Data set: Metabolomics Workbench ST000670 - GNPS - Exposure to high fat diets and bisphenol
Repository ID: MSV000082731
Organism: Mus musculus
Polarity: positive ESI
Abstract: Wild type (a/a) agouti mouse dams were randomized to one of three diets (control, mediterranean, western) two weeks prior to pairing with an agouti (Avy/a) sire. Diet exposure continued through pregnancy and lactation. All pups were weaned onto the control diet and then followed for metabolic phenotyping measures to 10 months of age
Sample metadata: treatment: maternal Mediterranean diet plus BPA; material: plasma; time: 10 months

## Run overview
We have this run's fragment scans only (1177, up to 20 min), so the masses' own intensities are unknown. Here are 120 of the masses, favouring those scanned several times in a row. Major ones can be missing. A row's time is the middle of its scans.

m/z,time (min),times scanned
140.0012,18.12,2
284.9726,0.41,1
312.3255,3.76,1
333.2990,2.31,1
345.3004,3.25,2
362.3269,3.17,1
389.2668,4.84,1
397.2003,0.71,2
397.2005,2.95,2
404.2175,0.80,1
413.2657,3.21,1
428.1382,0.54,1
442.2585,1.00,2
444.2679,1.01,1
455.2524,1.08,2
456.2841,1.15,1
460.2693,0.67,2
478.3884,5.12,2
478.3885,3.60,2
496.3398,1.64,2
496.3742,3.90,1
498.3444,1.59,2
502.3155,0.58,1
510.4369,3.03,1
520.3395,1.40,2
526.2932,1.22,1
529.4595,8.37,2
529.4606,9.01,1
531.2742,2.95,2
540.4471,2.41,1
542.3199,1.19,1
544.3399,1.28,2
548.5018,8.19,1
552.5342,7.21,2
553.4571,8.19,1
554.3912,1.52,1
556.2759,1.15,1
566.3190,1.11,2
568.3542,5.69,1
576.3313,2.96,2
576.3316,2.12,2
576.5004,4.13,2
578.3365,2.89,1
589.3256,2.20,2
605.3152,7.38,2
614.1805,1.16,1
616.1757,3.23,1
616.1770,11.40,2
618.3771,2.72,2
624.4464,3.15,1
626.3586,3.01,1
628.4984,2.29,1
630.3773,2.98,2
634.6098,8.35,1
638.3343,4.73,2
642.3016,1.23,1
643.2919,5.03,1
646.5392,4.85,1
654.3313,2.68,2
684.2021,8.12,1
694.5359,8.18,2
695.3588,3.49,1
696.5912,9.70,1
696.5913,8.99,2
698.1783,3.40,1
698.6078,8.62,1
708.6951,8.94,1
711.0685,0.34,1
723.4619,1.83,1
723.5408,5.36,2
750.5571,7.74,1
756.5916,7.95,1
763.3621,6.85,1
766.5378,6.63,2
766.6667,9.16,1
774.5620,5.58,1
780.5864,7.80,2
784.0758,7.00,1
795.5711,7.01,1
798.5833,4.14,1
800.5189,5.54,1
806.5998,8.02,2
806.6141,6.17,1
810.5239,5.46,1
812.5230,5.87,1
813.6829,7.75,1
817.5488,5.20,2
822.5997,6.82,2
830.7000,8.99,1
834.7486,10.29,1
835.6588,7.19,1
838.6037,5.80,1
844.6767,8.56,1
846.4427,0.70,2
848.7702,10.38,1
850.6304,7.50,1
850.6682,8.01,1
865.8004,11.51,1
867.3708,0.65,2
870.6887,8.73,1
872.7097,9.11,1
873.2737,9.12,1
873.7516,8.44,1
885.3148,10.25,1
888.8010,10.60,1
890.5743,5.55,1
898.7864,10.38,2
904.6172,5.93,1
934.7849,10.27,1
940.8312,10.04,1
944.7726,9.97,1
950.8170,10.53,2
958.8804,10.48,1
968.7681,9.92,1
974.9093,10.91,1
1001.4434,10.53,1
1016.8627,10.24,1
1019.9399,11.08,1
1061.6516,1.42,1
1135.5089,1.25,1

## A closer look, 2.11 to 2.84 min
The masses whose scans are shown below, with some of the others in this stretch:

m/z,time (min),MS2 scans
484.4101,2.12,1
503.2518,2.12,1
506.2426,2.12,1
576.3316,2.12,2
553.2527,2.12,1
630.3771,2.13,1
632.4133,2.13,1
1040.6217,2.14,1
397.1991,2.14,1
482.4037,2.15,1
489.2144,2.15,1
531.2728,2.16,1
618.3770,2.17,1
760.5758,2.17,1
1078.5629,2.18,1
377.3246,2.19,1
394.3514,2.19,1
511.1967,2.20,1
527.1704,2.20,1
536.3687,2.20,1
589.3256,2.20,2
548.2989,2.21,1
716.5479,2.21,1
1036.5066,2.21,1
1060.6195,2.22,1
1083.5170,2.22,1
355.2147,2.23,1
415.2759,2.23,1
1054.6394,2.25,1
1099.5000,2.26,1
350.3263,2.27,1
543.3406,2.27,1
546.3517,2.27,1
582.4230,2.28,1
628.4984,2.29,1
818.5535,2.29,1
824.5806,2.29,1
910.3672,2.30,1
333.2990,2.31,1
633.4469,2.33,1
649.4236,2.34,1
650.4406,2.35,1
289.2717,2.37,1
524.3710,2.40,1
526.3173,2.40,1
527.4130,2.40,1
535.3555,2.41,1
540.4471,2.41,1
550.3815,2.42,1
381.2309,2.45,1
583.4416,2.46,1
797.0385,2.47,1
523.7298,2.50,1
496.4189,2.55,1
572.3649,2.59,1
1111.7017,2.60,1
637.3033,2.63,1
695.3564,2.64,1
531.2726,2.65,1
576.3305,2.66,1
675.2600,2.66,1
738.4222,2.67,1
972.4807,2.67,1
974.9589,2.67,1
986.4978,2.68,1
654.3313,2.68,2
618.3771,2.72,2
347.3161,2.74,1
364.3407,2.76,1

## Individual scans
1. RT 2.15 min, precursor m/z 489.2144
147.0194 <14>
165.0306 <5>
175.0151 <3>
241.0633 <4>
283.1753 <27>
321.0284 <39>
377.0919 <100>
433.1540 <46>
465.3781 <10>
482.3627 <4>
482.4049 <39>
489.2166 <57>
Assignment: Best ion formula, uncertain: C23H39O7P2+. This ion alone may not settle the call. (p = 0.68).
Peak assignments:
- m/z 165.0306 C5H10O4P+
- m/z 321.0284 C11H15O7P2+
- m/z 377.0919 C15H23O7P2+
- m/z 433.1540 C19H31O7P2+
- m/z 489.2166 precursor

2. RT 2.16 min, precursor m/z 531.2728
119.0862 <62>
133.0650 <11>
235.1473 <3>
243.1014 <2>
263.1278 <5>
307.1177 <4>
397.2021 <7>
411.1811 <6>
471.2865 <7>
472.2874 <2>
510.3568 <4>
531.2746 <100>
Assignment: Best ion formula, uncertain: C33H39O6+. This ion alone may not settle the call. (p = 0.85).
Peak assignments:
- m/z 119.0862 C9H11+
- m/z 133.0650 C9H9O+
- m/z 235.1473 C18H19+
- m/z 263.1278 C15H19O4+
- m/z 307.1177 C16H19O6+
- m/z 397.2021 C24H29O5+
- m/z 411.1811 C24H27O6+
- m/z 531.2746 precursor

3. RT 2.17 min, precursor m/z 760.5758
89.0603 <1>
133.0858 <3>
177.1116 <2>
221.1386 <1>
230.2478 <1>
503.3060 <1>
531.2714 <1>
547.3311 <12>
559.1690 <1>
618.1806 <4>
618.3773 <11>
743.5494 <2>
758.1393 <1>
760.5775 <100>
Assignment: Best ion formula, uncertain: C38H82NO13+. (p = 0.69).
Candidates for C38H78O13 [M+NH4]+, with the chance of each:
- CCCCCCCCCCCCCCOCCOCCOCCOCCOCCOCCOCCOCCOCCOCCOCCOCCO (17%)
- none of these (83%)
Peak assignments:
- m/z 89.0603 C4H9O2+
- m/z 133.0858 C6H13O3+
- m/z 177.1116 C8H17O4+
- m/z 221.1386 C10H21O5+
- m/z 230.2478 C14H32NO+
- m/z 503.3060 C22H47O12+
- m/z 547.3311 C24H51O13+
- m/z 743.5494 C38H79O13+
- m/z 760.5775 precursor

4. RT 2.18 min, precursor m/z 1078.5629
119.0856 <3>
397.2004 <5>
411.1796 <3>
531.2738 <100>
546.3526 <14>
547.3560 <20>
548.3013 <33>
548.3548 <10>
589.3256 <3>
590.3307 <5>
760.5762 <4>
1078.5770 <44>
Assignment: Best ion formula, uncertain: C66H80NO12+. This ion alone may not settle the call. Much of the strong signal is not assigned to this ion.

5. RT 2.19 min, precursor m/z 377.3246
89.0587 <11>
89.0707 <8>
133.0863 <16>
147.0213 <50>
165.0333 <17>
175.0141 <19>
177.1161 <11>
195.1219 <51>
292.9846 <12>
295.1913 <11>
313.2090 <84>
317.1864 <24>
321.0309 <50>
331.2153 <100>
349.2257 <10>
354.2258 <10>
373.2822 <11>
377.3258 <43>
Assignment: C21H45O5+; most likely C21H44O5 as [M+H]+. No structure assigned.

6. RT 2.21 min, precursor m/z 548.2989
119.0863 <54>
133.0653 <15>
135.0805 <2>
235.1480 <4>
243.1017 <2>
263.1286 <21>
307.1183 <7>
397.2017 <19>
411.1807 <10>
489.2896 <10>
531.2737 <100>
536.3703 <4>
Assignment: C33H42NO6+; most likely C33H38O6 as [M+NH4]+. No structure assigned. (p = 0.90).
Peak assignments:
- m/z 119.0863 C9H11+
- m/z 133.0653 C9H9O+
- m/z 263.1286 C15H19O4+
- m/z 307.1183 C16H19O6+
- m/z 397.2017 C24H29O5+
- m/z 411.1807 C24H27O6+
- m/z 489.2896 C31H39NO4+•
- m/z 531.2737 C33H39O6+

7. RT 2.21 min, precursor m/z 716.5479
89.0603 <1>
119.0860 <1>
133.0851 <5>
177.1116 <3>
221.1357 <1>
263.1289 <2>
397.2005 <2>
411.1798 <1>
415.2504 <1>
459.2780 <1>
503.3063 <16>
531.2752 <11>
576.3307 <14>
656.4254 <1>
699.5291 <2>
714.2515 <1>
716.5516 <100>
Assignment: C36H78NO12+; most likely C36H74O12 as [M+NH4]+. No structure assigned. (p = 0.76). Likely class: Organooxygen compounds.
Candidates for C36H74O12 [M+NH4]+, with the chance of each:
- CCCCCCCCCCCCCCOCCOCCOCCOCCOCCOCCOCCOCCOCCOCCOCCO (33%)
- CCCCCCCCCCCCC(C)OCCOCCOCCOCCOCCOCCOCCOCCOCCOCCOCCO (in silico) (3%)
- none of these (64%)
Peak assignments:
- m/z 89.0603 C4H9O2+
- m/z 119.0860 C9H11+
- m/z 133.0851 C6H13O3+
- m/z 177.1116 C8H17O4+
- m/z 263.1289 C15H19O4+
- m/z 459.2780 C20H43O11+
- m/z 503.3063 C22H47O12+
- m/z 699.5291 C36H75O12+
- m/z 716.5516 precursor

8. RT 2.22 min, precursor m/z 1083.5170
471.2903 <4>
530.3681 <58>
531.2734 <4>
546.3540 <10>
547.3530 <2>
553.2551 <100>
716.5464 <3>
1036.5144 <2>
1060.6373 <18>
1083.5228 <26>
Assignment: Comes out with scan 6, and the two masses fit one molecule, C33H38O6, as [M+NH4]+ there and [2M+Na]+ here. That would make the ion C66H76NaO12+.

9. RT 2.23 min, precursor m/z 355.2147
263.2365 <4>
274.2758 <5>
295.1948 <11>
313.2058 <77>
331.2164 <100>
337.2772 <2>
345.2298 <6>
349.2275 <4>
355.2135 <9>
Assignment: Losses from the precursor: C2H2O to 313.2058, C2H4O2 to 295.1948. Formula: undetermined. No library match.

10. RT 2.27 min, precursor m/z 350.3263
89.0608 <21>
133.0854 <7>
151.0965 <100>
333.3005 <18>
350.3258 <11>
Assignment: [M+NH4]+ of C19H40O4; a weak lead is 2-[2-(2-tridecoxyethoxy)ethoxy]ethanol, CCCCCCCCCCCCCOCCOCCOCCO or something close to it. (p = 0.51). Likely class: Organooxygen compounds.
Peak assignments:
- m/z 151.0965 C6H15O4+
- m/z 333.3005 C19H41O4+
- m/z 350.3258 precursor

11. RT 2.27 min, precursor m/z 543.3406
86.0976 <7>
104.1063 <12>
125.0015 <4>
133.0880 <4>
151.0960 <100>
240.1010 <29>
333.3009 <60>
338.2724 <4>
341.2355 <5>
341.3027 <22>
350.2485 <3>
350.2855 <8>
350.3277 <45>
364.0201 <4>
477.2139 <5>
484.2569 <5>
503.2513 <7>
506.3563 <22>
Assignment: Low-mass fragments fit 104.1063 C5H14NO+, 86.0976 C5H12N+. Formula: undetermined. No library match.

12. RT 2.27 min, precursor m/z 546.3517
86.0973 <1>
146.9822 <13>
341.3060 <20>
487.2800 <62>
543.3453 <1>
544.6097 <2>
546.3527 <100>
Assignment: Likely the lipid LPC 18:0 (C26H54NO7P, [M+Na]+). (p = 0.74).
Peak assignments:
- m/z 146.9822 C2H5NaO4P+
- m/z 341.3060 C21H41O3+
- m/z 487.2800 C23H45NaO7P+
- m/z 546.3527 precursor

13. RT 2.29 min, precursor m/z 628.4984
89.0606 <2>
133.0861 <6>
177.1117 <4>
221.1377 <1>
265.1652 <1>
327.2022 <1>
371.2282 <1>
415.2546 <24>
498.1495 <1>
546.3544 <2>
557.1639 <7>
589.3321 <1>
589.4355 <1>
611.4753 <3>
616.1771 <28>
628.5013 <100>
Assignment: Composition C32H70NO10+; not identified further. (p = 0.92). Likely class: Organooxygen compounds.
Peak assignments:
- m/z 89.0606 C4H9O2+
- m/z 133.0861 C6H13O3+
- m/z 177.1117 C8H17O4+
- m/z 221.1377 C10H21O5+
- m/z 371.2282 C16H35O9+
- m/z 415.2546 C18H39O10+
- m/z 611.4753 C32H67O10+
- m/z 628.5013 precursor

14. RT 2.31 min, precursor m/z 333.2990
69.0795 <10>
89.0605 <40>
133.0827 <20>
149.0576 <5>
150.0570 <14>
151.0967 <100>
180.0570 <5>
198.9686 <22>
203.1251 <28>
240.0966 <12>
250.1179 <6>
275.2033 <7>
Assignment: Appears at about the same time as scan 10, and together they fit one molecule, C19H40O4, as [M+NH4]+ there and [M+H]+ here. The ion is then C19H41O4+.
Candidates for C19H40O4 [M+H]+, with the chance of each:
- 2-[2-(2-tridecoxyethoxy)ethoxy]ethanol, CCCCCCCCCCCCCOCCOCCOCCO (37%)
- 2-[2-[2-(11-methyldodecoxy)ethoxy]ethoxy]ethanol, CC(C)CCCCCCCCCCOCCOCCOCCO (3%)
- none of these (60%)
Peak assignments:
- m/z 151.0967 C6H15O4+

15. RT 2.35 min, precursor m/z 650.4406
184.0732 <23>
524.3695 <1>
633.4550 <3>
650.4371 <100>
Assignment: Likely the lipid PC 25:1;O (C33H64NO9P, [M+H]+). (p = 0.81).
Peak assignments:
- m/z 184.0732 C5H15NO4P+
- m/z 650.4371 precursor

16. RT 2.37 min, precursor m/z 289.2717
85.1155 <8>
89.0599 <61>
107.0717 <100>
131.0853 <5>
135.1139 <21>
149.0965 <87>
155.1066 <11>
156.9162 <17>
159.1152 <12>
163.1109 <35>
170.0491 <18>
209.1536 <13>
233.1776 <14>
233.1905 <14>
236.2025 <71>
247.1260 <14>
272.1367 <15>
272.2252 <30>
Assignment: Low-mass fragments fit 89.0599 C4H9O2+. Possible markers: 89.0599 (polyethylene glycol unit). Formula: undetermined. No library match.

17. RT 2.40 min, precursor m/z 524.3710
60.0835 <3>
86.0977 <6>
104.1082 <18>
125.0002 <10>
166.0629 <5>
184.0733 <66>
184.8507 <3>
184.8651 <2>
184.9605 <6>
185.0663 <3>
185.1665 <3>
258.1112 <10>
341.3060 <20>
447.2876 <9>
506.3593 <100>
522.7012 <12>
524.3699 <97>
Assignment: lysophosphatidylcholine; LPC 18:0; C26H54NO7P; [M+H]+. Branching and the place of the chain on the backbone are not determined.
Peak assignments:
- m/z 104.1082 C5H14NO+
- m/z 125.0002 C2H6O4P+
- m/z 166.0629 C5H13NO3P+
- m/z 184.0733 C5H15NO4P+
- m/z 341.3060 C21H41O3+
- m/z 447.2876 C23H44O6P+
- m/z 506.3593 C26H53NO6P+
- m/z 524.3699 precursor

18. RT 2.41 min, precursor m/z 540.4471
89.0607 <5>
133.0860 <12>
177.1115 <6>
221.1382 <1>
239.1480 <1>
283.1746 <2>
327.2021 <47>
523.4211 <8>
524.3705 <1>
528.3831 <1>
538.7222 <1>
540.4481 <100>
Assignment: C28H62NO8+; most likely C28H58O8 as [M+NH4]+. No structure assigned. (p = 0.87).
Candidates for C28H58O8 [M+NH4]+, with the chance of each:
- CCCCCCCCCCCCCCOCCOCCOCCOCCOCCOCCOCCO (26%)
- CCCCCCCCCCCCC(C)OCCOCCOCCOCCOCCOCCOCCO (in silico) (6%)
- none of these (68%)
Peak assignments:
- m/z 327.2021 C14H31O8+
- m/z 523.4211 C28H59O8+
- m/z 540.4481 precursor

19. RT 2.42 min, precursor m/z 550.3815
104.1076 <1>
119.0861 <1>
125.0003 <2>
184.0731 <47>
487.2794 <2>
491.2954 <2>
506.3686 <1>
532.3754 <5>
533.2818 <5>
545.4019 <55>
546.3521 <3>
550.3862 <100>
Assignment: Best ion formula, uncertain: C28H57NO7P+.

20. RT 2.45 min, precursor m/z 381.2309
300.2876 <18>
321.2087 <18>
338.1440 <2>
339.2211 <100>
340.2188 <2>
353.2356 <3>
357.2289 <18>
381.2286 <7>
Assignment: Losses from the precursor: C2H2O to 339.2211, C2H4O2 to 321.2087. Candidate ion formulas, none certain: C18H37O6S+, score 0.09. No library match.

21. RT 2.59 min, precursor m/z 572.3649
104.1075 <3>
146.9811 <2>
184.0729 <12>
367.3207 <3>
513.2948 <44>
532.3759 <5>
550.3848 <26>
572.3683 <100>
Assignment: C28H56NNaO7P+; most likely C28H56NO7P as [M+Na]+. No structure assigned. (p = 0.97).
Peak assignments:
- m/z 104.1075 C5H14NO+
- m/z 146.9811 C2H5NaO4P+
- m/z 513.2948 C25H47NaO7P+
- m/z 572.3683 precursor

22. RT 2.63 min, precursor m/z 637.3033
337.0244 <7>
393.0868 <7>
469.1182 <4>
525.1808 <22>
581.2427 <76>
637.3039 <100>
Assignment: Best ion formula, uncertain: C33H51O8P2+. This ion alone may not settle the call. (p = 0.75).
Peak assignments:
- m/z 393.0868 C15H23O8P2+
- m/z 469.1182 C21H27O8P2+
- m/z 525.1808 C25H35O8P2+
- m/z 581.2427 C29H43O8P2+
- m/z 637.3039 precursor

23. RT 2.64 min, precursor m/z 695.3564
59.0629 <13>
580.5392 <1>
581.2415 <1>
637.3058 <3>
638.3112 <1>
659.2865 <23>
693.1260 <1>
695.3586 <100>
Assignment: Best ion formula, uncertain: C35H57N2O8P2+. This ion alone may not settle the call.

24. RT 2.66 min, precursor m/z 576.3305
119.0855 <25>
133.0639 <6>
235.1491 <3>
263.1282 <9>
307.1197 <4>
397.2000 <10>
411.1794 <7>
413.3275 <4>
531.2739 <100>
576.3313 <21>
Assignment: Losses from the precursor: C2H7N to 531.2739. Low-mass fragments fit 119.0855 C9H11+. Candidate ion formulas, none certain: C28H51NO9P+, score 0.36; C35H46NO6+, score 0.17. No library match.

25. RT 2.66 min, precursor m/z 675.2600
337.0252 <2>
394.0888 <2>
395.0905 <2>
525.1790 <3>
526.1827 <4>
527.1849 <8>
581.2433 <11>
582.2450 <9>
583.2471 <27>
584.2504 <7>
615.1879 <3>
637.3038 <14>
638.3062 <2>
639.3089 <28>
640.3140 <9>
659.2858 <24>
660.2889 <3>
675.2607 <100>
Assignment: Best ion formula, uncertain: C33H50KO8P2+.

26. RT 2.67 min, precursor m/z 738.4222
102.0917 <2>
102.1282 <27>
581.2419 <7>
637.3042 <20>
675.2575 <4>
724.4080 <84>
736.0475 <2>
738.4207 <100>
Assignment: Low-mass fragments fit 102.1282 C6H16N+. Candidate ion formulas, none certain: C42H60NO10+, score 0.12. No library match.

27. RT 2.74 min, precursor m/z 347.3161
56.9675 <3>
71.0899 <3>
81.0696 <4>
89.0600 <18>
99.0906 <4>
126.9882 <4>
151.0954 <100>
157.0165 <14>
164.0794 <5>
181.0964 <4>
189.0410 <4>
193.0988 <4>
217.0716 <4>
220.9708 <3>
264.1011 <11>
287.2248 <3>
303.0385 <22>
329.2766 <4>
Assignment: C20H43O4+; most likely C20H42O4 as [M+H]+. No structure assigned.

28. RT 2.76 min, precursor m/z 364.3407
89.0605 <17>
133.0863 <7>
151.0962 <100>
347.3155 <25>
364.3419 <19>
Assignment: Comes out with scan 27, and together they fit one molecule, C20H42O4, as [M+H]+ there and [M+NH4]+ here. Likely 2-[2-(2-tetradecoxyethoxy)ethoxy]ethanol, CCCCCCCCCCCCCCOCCOCCOCCO or a close isomer (C20H42O4, [M+NH4]+). (p = 0.72). Likely class: Organooxygen compounds.
Peak assignments:
- m/z 151.0962 C6H15O4+
- m/z 347.3155 C20H43O4+
- m/z 364.3419 precursor

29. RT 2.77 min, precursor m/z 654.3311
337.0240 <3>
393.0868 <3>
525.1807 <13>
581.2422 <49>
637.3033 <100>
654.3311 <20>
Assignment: [M+NH4]+ of C33H50O8P2; best candidate, uncertain: CC(C)(C)c1ccc(OP2(=O)OCC3(CO2)COP(=O)(Oc2ccc(C(C)(C)C)cc2C(C)(C)C)OC3)c(C(C)(C)C)c1. (p = 0.63).
Candidates for C33H50O8P2 [M+NH4]+, with the chance of each:
- CC(C)(C)c1ccc(OP2(=O)OCC3(CO2)COP(=O)(Oc2ccc(C(C)(C)C)cc2C(C)(C)C)OC3)c(C(C)(C)C)c1 (63%)
- none of these (37%)
Peak assignments:
- m/z 525.1807 C25H35O8P2+
- m/z 581.2422 C29H43O8P2+
- m/z 637.3033 C33H51O8P2+
- m/z 654.3311 precursor

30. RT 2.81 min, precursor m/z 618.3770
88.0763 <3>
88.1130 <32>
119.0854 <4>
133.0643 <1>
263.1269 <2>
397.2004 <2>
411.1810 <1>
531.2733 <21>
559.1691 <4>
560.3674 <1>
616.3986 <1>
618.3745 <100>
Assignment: Low-mass fragments fit 119.0854 C9H11+, 88.1130 C5H14N+, 88.0763 C4H10NO+. Candidate ion formulas, none certain: C38H52NO6+, score 0.18. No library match.

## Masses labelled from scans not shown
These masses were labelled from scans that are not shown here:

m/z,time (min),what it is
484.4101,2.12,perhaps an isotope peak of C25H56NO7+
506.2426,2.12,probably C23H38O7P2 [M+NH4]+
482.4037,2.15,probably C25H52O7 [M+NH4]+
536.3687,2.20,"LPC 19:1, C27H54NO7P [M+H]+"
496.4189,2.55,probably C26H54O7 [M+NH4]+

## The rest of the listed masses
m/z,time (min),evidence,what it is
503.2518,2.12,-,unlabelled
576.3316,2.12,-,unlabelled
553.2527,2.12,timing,probably [M+Na]+ of the molecule that gives 548.2989 (C33H38O6)
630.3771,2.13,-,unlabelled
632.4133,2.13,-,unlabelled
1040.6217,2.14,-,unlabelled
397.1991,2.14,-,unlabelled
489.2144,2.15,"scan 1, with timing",probably [M+H]+ of the molecule that gives 506.2426 (C23H38O7P2)
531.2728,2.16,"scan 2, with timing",probably [M+H]+ of the molecule that gives 548.2989 (C33H38O6)
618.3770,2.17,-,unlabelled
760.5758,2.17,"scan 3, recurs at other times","tentatively C38H82NO13+ (perhaps background, or a peak's tail)"
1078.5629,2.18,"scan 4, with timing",probably [2M+NH4]+ of the molecule that gives 548.2989 (C33H38O6)
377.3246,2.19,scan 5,probably C21H44O5 [M+H]+
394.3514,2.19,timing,probably [M+NH4]+ of the molecule that gives 377.3246 (C21H44O5)
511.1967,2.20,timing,probably [M+Na]+ of the molecule that gives 506.2426 (C23H38O7P2)
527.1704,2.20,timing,probably [M+K]+ of the molecule that gives 506.2426 (C23H38O7P2)
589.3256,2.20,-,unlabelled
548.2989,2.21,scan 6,probably C33H38O6 [M+NH4]+
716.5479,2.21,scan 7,probably C36H74O12 [M+NH4]+
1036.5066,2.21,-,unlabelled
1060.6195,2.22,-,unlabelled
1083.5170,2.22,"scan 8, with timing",probably [2M+Na]+ of the molecule that gives 548.2989 (C33H38O6)
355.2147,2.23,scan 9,unlabelled
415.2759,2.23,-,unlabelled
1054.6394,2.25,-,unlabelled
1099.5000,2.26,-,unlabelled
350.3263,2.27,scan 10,"tentatively 2-[2-(2-tridecoxyethoxy)ethoxy]ethanol or an isomer, C19H40O4 [M+NH4]+, usually a lab contaminant"
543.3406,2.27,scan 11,unlabelled
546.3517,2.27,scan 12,"likely LPC 18:0, C26H54NO7P [M+Na]+"
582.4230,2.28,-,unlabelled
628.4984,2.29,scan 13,C32H70NO10+
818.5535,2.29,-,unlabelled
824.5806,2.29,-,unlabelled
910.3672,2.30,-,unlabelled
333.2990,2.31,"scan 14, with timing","probably [M+H]+ of the molecule that gives 350.3263 (tentatively 2-[2-(2-tridecoxyethoxy)ethoxy]ethanol or an isomer), usually a lab contaminant"
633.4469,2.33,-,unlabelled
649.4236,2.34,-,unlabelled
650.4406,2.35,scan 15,"likely PC 25:1;O, C33H64NO9P [M+H]+"
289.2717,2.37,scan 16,unlabelled
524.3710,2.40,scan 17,"LPC 18:0, C26H54NO7P [M+H]+"
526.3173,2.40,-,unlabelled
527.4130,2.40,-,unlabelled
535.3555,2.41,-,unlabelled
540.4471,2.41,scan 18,probably C28H58O8 [M+NH4]+
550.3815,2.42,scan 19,tentatively C28H57NO7P+
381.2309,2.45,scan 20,unlabelled
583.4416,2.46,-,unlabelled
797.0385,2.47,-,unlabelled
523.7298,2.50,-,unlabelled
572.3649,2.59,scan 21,probably C28H56NO7P [M+Na]+
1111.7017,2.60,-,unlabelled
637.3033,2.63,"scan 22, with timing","probably [M+H]+ of the molecule that gives 654.3313 (C33H50O8P2), usually a lab contaminant"
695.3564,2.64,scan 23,tentatively C35H57N2O8P2+
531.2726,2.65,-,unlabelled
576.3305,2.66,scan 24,unlabelled
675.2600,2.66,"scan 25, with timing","probably [M+K]+ of the molecule that gives 654.3313 (C33H50O8P2), usually a lab contaminant"
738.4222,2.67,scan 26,unlabelled
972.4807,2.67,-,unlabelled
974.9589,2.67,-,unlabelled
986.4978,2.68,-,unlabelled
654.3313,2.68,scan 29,"tentatively CC(C)(C)c1ccc(OP2(=O)OCC3(CO2)COP(=O)(Oc2ccc(C(C)(C)C)cc2C(C)(C)C)OC3)c(C(C)(C)C)c1, C33H50O8P2 [M+NH4]+, usually a lab contaminant"
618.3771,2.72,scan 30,unlabelled
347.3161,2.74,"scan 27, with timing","probably [M+H]+ of the molecule that gives 364.3407 (likely 2-[2-(2-tetradecoxyethoxy)ethoxy]ethanol or an isomer), usually a lab contaminant"
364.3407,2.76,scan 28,"likely 2-[2-(2-tetradecoxyethoxy)ethoxy]ethanol or an isomer, C20H42O4 [M+NH4]+, usually a lab contaminant"

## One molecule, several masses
- At 2.12 min, 4 masses probably come from one molecule, C23H38O7P2: 506.2426 [M+NH4]+, 489.2144 [M+H]+, 511.1967 [M+Na]+ and 527.1704 [M+K]+.
- At 2.19 min, 2 masses probably come from one molecule, C21H44O5: 377.3246 [M+H]+ and 394.3514 [M+NH4]+.
- At 2.21 min, 5 masses probably come from one molecule, C33H38O6: 548.2989 [M+NH4]+, 531.2728 [M+H]+, 553.2527 [M+Na]+, 1083.5170 [2M+Na]+ and 1078.5629 [2M+NH4]+.
- At 2.27 min, 2 masses probably come from one molecule, tentatively 2-[2-(2-tridecoxyethoxy)ethoxy]ethanol or an isomer (C19H40O4), usually a lab contaminant: 350.3263 [M+NH4]+ and 333.2990 [M+H]+.
- At 2.68 min, 3 masses probably come from one molecule, tentatively CC(C)(C)c1ccc(OP2(=O)OCC3(CO2)COP(=O)(Oc2ccc(C(C)(C)C)cc2C(C)(C)C)OC3)c(C(C)(C)C)c1 (C33H50O8P2), usually a lab contaminant: 654.3313 [M+NH4]+, 637.3033 [M+H]+ and 675.2600 [M+K]+.
- At 2.76 min, 2 masses probably come from one molecule, likely 2-[2-(2-tetradecoxyethoxy)ethoxy]ethanol or an isomer (C20H42O4), usually a lab contaminant: 364.3407 [M+NH4]+ and 347.3161 [M+H]+.